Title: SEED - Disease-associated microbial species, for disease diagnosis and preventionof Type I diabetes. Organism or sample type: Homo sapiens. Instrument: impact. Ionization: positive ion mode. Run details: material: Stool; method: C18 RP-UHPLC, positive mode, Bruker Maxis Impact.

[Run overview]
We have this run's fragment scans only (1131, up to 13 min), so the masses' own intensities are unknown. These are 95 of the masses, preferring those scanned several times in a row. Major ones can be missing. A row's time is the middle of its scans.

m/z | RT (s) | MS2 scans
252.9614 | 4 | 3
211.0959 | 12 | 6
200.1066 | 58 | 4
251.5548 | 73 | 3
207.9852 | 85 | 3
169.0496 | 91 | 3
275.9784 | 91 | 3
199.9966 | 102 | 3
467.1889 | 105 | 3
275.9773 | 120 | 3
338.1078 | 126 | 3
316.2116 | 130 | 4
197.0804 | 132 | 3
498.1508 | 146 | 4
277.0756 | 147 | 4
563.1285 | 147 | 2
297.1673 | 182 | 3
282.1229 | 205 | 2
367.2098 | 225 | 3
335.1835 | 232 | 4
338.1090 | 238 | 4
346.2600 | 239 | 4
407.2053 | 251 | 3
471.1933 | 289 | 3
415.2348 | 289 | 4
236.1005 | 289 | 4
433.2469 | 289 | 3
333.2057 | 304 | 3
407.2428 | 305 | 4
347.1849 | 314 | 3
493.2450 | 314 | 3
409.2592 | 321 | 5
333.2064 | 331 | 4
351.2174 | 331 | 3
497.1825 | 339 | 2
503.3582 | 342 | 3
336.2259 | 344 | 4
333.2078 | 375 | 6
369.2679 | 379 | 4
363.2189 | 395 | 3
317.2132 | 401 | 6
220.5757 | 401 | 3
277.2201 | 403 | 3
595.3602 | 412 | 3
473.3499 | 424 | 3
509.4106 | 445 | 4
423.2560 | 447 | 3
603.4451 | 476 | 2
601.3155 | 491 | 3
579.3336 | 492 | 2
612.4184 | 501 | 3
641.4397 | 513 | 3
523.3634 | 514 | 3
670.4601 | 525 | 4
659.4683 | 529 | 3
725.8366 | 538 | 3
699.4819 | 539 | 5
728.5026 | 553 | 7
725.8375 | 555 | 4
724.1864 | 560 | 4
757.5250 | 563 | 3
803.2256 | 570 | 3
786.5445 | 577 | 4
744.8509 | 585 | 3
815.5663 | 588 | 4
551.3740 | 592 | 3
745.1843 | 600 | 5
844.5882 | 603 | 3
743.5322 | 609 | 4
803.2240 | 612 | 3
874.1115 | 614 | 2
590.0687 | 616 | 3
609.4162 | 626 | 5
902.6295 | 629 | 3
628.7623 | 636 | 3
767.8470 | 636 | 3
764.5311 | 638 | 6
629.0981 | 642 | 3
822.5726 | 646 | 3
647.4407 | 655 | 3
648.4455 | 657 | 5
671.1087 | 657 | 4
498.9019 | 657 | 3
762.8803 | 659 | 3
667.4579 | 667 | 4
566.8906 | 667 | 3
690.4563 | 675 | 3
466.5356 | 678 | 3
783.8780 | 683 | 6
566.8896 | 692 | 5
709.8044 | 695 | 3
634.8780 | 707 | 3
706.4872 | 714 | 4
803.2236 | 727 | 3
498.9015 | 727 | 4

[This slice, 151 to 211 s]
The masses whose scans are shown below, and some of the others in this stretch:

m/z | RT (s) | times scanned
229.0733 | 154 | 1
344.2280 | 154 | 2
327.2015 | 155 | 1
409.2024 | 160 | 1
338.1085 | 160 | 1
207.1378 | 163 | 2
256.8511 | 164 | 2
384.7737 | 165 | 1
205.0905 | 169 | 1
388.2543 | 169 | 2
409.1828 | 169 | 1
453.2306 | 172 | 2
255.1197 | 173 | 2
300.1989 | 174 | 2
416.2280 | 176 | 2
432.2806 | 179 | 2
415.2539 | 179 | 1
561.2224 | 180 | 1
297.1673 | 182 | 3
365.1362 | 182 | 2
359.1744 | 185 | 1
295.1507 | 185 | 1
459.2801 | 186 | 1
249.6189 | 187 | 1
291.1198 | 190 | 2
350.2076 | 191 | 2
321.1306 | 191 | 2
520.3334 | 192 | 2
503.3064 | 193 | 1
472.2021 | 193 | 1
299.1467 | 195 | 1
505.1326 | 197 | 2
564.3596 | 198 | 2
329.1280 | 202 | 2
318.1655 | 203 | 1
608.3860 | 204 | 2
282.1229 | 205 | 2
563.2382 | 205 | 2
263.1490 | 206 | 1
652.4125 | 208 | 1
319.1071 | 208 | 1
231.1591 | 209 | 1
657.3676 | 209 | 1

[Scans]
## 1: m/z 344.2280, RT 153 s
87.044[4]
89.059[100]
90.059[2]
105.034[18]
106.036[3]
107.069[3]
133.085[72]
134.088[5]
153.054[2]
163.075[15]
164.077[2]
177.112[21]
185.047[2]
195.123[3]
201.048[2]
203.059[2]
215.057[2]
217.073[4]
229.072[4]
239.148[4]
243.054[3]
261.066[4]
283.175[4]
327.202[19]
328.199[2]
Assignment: Peaks explained: 327.202 C14H31O8+, 177.112 C8H17O4+, 163.075 C10H11O2+, 133.085 C6H13O3+, 105.034 C7H5O+, 89.059 C4H9O2+. [M+NH4]+ of C14H30O8: heptaethylene glycol, OCCOCCOCCOCCOCCOCCOCCO. (p = 0.93). Likely class: Organooxygen compounds.
Ranked candidates for C14H30O8 [M+NH4]+:
heptaethylene glycol, OCCOCCOCCOCCOCCOCCOCCO (0.93)
other (0.07)

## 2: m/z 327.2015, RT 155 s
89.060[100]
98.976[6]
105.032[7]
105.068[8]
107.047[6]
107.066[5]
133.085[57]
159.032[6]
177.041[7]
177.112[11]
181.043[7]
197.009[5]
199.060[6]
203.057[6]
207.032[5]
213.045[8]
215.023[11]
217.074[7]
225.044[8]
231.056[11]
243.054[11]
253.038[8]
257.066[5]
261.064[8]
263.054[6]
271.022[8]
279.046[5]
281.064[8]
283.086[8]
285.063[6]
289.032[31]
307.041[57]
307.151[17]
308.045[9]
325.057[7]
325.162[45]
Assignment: Elutes with scan 1, and together they fit one molecule, C14H30O8, as [M+NH4]+ there and [M+H]+ here. Peaks explained: 177.112 C8H17O4+, 177.041 C6H9O6+, 133.085 C6H13O3+, 105.068 C8H9+, 89.060 C4H9O2+. Likely heptaethylene glycol, OCCOCCOCCOCCOCCOCCOCCO (C14H30O8, [M+H]+). Some main peaks are unassigned, so the spectrum may be mixed.

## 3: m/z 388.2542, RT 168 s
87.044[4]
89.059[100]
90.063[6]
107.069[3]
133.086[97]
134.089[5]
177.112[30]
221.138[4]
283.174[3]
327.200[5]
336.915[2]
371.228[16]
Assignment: Losses from the precursor: NH3 to 371.228. Peaks explained: 177.112 C8H17O4+, 133.086 C6H13O3+, 89.059 C4H9O2+. Likely Octaethylene glycol, OCCOCCOCCOCCOCCOCCOCCOCCO (C16H34O9, [M+NH4]+). (p = 0.89). Likely class: Organooxygen compounds.
Ranked candidates for C16H34O9 [M+NH4]+:
Octaethylene glycol, OCCOCCOCCOCCOCCOCCOCCOCCO (0.89)
other (0.11)

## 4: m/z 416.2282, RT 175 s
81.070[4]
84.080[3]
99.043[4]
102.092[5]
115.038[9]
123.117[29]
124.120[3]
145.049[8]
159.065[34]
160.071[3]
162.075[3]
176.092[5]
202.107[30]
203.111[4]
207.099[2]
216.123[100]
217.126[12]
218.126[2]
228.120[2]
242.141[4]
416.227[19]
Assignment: Assigned ions: 216.123 C10H18NO4+, 159.065 C7H11O4+. C20H34NO8+; most likely C20H33NO8 as [M+H]+. No structure assigned. (p = 0.98).
Ranked candidates for C20H33NO8 [M+H]+:
COC(=O)CCC(=O)OCCN1C(C)(C)CC(OC(=O)CCC(=O)O)CC1(C)C (in silico) (0.17)
other (0.83)

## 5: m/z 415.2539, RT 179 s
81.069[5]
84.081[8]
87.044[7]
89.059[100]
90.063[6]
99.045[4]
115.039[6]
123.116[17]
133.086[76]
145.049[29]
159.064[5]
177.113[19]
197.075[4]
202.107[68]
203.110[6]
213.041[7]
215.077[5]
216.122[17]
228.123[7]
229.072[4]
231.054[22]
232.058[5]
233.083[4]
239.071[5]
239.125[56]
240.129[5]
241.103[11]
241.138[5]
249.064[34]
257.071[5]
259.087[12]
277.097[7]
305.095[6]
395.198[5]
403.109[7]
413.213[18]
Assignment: Likely Nonaethylene glycol, OCCOCCOCCOCCOCCOCCOCCOCCOCCO (C18H38O10, [M+H]+). (p = 0.76). Likely class: Organooxygen compounds.
Ranked candidates for C18H38O10 [M+H]+:
Nonaethylene glycol, OCCOCCOCCOCCOCCOCCOCCOCCOCCO (0.76)
other (0.24)

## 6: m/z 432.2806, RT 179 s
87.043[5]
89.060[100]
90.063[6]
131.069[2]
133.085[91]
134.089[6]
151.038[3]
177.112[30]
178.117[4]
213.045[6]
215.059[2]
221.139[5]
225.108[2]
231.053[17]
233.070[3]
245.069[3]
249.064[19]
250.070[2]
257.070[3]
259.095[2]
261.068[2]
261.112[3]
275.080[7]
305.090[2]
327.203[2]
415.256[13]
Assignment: Appears at about the same time as scan 5, and together they fit one molecule, C18H38O10, as [M+H]+ there and [M+NH4]+ here. Losses from the precursor: NH3 to 415.256. Peaks explained: 415.256 C18H39O10+, 177.112 C8H17O4+, 133.085 C6H13O3+, 89.060 C4H9O2+. Likely Nonaethylene glycol, OCCOCCOCCOCCOCCOCCOCCOCCOCCO (C18H38O10, [M+NH4]+). (p = 0.84).
Ranked candidates for C18H38O10 [M+NH4]+:
Nonaethylene glycol, OCCOCCOCCOCCOCCOCCOCCOCCOCCO (0.84)
other (0.16)

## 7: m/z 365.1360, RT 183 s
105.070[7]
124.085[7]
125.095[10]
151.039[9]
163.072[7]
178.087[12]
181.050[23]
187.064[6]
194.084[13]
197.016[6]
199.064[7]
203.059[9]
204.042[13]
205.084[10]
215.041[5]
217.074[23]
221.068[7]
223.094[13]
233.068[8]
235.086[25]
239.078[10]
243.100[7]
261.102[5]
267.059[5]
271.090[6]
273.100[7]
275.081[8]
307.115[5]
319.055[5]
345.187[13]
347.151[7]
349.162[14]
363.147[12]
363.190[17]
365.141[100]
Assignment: Tentative composition C20H22NaO5+. This scan alone may not settle the call.

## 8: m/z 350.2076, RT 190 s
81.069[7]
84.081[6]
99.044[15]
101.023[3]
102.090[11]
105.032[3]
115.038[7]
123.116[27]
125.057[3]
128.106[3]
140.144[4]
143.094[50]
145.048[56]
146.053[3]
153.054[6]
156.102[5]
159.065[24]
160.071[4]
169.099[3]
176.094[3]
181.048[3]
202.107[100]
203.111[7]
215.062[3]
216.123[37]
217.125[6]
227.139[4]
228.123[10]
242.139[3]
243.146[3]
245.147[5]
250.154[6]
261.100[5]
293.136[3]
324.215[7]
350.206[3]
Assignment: Low-mass fragments fit 84.081 C5H10N+. Candidate ion formulas, none certain: C18H28N3O4+, score 0.22.

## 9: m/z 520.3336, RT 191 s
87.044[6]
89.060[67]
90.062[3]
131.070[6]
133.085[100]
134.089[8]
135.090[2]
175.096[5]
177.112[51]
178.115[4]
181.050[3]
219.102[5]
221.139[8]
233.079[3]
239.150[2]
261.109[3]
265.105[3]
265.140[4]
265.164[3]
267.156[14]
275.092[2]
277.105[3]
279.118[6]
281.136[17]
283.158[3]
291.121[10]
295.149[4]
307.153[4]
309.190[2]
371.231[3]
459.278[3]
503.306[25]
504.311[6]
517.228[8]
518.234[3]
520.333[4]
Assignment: Assigned product ions: 133.085 C6H13O3+, 89.060 C4H9O2+. Tentative: undecaethylene glycol (C22H46O12, [M+NH4]+), O(CCO)CCOCCOCCOCCOCCOCCOCCOCCOCCOCCO, or a close isomer.

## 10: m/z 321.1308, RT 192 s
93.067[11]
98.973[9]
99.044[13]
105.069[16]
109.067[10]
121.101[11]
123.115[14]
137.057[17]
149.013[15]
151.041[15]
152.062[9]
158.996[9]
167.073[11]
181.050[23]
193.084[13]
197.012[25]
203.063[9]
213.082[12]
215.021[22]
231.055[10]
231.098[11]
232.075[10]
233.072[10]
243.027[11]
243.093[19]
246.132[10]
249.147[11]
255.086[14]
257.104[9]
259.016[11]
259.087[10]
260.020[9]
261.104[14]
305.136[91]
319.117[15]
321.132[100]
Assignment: Fragments: 181.050 C9H9O4+, 151.041 C8H7O3+, 137.057 C6H10NaO2+, 99.044 C5H7O2+. Tentative composition C15H22NaO6+.

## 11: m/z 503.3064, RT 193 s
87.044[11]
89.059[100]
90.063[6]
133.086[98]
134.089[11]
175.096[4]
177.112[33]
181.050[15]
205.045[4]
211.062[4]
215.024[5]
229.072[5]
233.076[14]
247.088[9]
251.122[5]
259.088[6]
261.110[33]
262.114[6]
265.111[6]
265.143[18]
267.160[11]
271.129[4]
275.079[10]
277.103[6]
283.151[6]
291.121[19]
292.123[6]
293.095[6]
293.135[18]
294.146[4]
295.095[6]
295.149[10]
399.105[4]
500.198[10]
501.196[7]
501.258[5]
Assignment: Appears at about the same time as scan 9, and the two masses fit one molecule, C22H46O12, as [M+NH4]+ there and [M+H]+ here. Assigned product ions: 261.110 C15H17O4+, 133.086 C6H13O3+, 89.059 C4H9O2+. Likely undecaethylene glycol, OCCOCCOCCOCCOCCOCCOCCOCCOCCOCCOCCO (C22H46O12, [M+H]+). (p = 0.89). Likely class: Organooxygen compounds.
Ranked candidates for C22H46O12 [M+H]+:
undecaethylene glycol, OCCOCCOCCOCCOCCOCCOCCOCCOCCOCCOCCO (0.89)
other (0.11)

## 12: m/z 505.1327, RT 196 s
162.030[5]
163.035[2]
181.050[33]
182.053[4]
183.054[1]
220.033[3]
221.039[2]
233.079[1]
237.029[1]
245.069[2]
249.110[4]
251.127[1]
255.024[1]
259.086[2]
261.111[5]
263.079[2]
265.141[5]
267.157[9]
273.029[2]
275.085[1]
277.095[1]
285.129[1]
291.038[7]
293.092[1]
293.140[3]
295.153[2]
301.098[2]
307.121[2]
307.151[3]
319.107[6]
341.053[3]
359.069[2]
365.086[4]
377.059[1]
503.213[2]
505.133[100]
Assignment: Assigned ions: 291.038 C10H11O10+, 181.050 C9H9O4+. Tentative composition C24H25O12+. (p = 0.59)

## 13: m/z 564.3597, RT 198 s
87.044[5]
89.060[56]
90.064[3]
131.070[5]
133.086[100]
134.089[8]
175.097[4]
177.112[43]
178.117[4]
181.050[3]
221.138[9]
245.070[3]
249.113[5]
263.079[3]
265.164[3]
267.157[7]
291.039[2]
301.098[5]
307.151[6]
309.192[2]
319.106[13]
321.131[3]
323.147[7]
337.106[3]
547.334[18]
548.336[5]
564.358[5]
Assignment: Level 3: C24H50O13 | [M+NH4]+ | dodecaethylene glycol or isomer | OCCOCCOCCOCCOCCOCCOCCOCCOCCOCCOCCOCCO

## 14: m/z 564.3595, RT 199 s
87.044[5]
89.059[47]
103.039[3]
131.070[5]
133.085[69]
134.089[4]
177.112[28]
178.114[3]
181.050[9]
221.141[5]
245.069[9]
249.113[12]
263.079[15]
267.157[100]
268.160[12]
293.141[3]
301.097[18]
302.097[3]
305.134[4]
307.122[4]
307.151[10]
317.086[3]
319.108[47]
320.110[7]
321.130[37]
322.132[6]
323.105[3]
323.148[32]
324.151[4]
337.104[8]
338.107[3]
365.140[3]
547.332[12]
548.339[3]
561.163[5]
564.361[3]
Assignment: Fragments: 267.157 C15H23O4+, 177.112 C8H17O4+, 133.085 C6H13O3+, 89.059 C4H9O2+. Composition C24H54NO13+; not identified further. (p = 1.00) Likely class: Organooxygen compounds.

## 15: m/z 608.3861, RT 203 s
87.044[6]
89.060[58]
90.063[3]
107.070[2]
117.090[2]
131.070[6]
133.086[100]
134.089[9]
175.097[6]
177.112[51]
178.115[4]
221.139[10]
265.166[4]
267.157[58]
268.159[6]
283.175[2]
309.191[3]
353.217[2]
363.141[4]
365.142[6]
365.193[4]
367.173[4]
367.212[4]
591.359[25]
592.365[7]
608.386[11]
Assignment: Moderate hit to HO-PEG13-OH, OCCOCCOCCOCCOCCOCCOCCOCCOCCOCCOCCOCCOCCO; C26H54O14 as [M+NH4]+. The formula is firmer than the structure.

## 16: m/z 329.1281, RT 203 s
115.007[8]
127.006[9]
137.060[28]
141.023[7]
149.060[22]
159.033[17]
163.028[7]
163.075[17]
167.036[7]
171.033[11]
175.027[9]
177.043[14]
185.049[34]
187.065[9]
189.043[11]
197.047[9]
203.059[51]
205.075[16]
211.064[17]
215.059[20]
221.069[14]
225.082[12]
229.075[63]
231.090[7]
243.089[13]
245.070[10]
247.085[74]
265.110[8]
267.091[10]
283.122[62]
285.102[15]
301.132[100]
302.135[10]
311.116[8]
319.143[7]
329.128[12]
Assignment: Likely metal adduct ion. (p = 0.79)

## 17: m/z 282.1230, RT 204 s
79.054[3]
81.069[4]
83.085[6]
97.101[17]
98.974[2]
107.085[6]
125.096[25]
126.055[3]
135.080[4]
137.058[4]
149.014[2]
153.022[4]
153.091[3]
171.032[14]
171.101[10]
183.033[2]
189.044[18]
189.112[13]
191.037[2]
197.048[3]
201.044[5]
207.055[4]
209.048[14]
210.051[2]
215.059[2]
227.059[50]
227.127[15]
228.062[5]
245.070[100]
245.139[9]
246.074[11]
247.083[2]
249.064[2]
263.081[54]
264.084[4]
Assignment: Low-mass fragments fit 97.101 C7H13+, 83.085 C6H11+. Candidate ion formulas, none certain: C16H16N3O2+, score 0.13.

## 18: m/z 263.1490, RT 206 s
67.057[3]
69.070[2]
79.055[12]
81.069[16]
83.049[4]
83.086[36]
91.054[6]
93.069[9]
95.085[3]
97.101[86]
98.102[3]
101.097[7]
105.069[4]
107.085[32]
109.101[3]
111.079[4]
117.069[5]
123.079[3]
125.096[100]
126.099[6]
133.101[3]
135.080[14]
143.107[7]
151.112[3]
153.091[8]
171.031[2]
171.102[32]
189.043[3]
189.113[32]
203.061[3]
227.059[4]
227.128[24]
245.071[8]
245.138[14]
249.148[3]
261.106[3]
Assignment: Assigned ions: 125.096 C8H13O+, 107.085 C8H11+, 97.101 C7H13+, 83.086 C6H11+. Level 3: C12H22O6 | [M+H]+ | MG 9:1;O2 or isomer. The places of the oxygens and of any double bond are not determined. (monoacylglycerol)

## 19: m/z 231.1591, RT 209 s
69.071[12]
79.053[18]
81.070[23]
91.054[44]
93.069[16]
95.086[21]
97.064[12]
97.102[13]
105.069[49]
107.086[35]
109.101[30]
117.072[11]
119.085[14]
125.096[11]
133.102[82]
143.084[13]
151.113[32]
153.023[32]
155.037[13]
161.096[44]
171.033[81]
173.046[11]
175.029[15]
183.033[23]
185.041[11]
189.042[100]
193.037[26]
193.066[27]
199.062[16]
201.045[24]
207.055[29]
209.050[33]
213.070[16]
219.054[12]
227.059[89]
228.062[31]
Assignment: Low-mass fragments fit 97.102 C7H13+, 69.071 C5H9+.

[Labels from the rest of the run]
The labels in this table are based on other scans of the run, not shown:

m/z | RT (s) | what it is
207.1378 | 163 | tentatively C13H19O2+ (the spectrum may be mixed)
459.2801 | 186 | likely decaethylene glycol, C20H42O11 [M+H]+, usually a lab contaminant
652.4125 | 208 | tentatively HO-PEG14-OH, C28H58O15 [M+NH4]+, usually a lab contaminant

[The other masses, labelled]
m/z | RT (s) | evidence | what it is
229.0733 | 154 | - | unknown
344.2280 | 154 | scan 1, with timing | probably [M+NH4]+ of the molecule that gives 327.2015 (likely heptaethylene glycol), usually a lab contaminant
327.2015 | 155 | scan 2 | likely heptaethylene glycol, C14H30O8 [M+H]+ (the spectrum may be mixed), usually a lab contaminant
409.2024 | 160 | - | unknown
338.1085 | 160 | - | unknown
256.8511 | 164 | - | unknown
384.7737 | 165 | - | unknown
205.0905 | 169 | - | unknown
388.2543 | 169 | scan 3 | likely Octaethylene glycol, C16H34O9 [M+NH4]+, usually a lab contaminant
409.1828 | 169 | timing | probably [M+K]+ of the molecule that gives 388.2543 (likely Octaethylene glycol), usually a lab contaminant
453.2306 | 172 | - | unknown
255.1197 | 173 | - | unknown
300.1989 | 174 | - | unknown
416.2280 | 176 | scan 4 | probably C20H33NO8 [M+H]+
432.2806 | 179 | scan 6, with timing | probably [M+NH4]+ of the molecule that gives 415.2539 (likely Nonaethylene glycol), usually a lab contaminant
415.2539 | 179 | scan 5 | likely Nonaethylene glycol, C18H38O10 [M+H]+, usually a lab contaminant
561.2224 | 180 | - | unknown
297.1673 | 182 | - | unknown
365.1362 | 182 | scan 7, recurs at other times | tentatively C20H22NaO5+ (perhaps background, or a peak's tail)
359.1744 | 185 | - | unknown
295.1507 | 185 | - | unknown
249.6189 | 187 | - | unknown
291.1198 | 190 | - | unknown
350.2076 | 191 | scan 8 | unknown
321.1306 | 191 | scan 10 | tentatively C15H22NaO6+
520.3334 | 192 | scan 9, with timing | probably [M+NH4]+ of the molecule that gives 503.3064 (likely undecaethylene glycol), usually a lab contaminant
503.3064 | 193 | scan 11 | likely undecaethylene glycol, C22H46O12 [M+H]+, usually a lab contaminant
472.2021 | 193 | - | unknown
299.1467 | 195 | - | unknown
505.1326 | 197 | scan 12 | tentatively C24H25O12+
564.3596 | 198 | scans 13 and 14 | tentatively dodecaethylene glycol or an isomer, C24H50O13 [M+NH4]+, usually a lab contaminant
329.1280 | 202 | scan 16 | probably a metal adduct ion
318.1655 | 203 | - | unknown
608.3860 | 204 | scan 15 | tentatively HO-PEG13-OH or an isomer, C26H54O14 [M+NH4]+, usually a lab contaminant
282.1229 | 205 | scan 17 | unknown
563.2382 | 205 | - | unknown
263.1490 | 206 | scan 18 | tentatively MG 9:1;O2 or an isomer, C12H22O6 [M+H]+
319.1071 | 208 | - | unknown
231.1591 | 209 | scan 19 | unknown
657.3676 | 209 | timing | probably [M+Na]+ of the molecule that gives 652.4125 (tentatively HO-PEG14-OH), usually a lab contaminant

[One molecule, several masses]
- At 155 s, 2 masses probably come from one molecule, likely heptaethylene glycol (C14H30O8), usually a lab contaminant: 327.2015 [M+H]+ and 344.2280 [M+NH4]+.
- At 169 s, 2 masses probably come from one molecule, likely Octaethylene glycol (C16H34O9), usually a lab contaminant: 388.2543 [M+NH4]+ and 409.1828 [M+K]+.
- At 179 s, 2 masses probably come from one molecule, likely Nonaethylene glycol (C18H38O10), usually a lab contaminant: 415.2539 [M+H]+ and 432.2806 [M+NH4]+.
- At 193 s, 2 masses probably come from one molecule, likely undecaethylene glycol (C22H46O12), usually a lab contaminant: 503.3064 [M+H]+ and 520.3334 [M+NH4]+.
- At 208 s, 2 masses probably come from one molecule, tentatively HO-PEG14-OH (C28H58O15), usually a lab contaminant: 652.4125 [M+NH4]+ and 657.3676 [M+Na]+.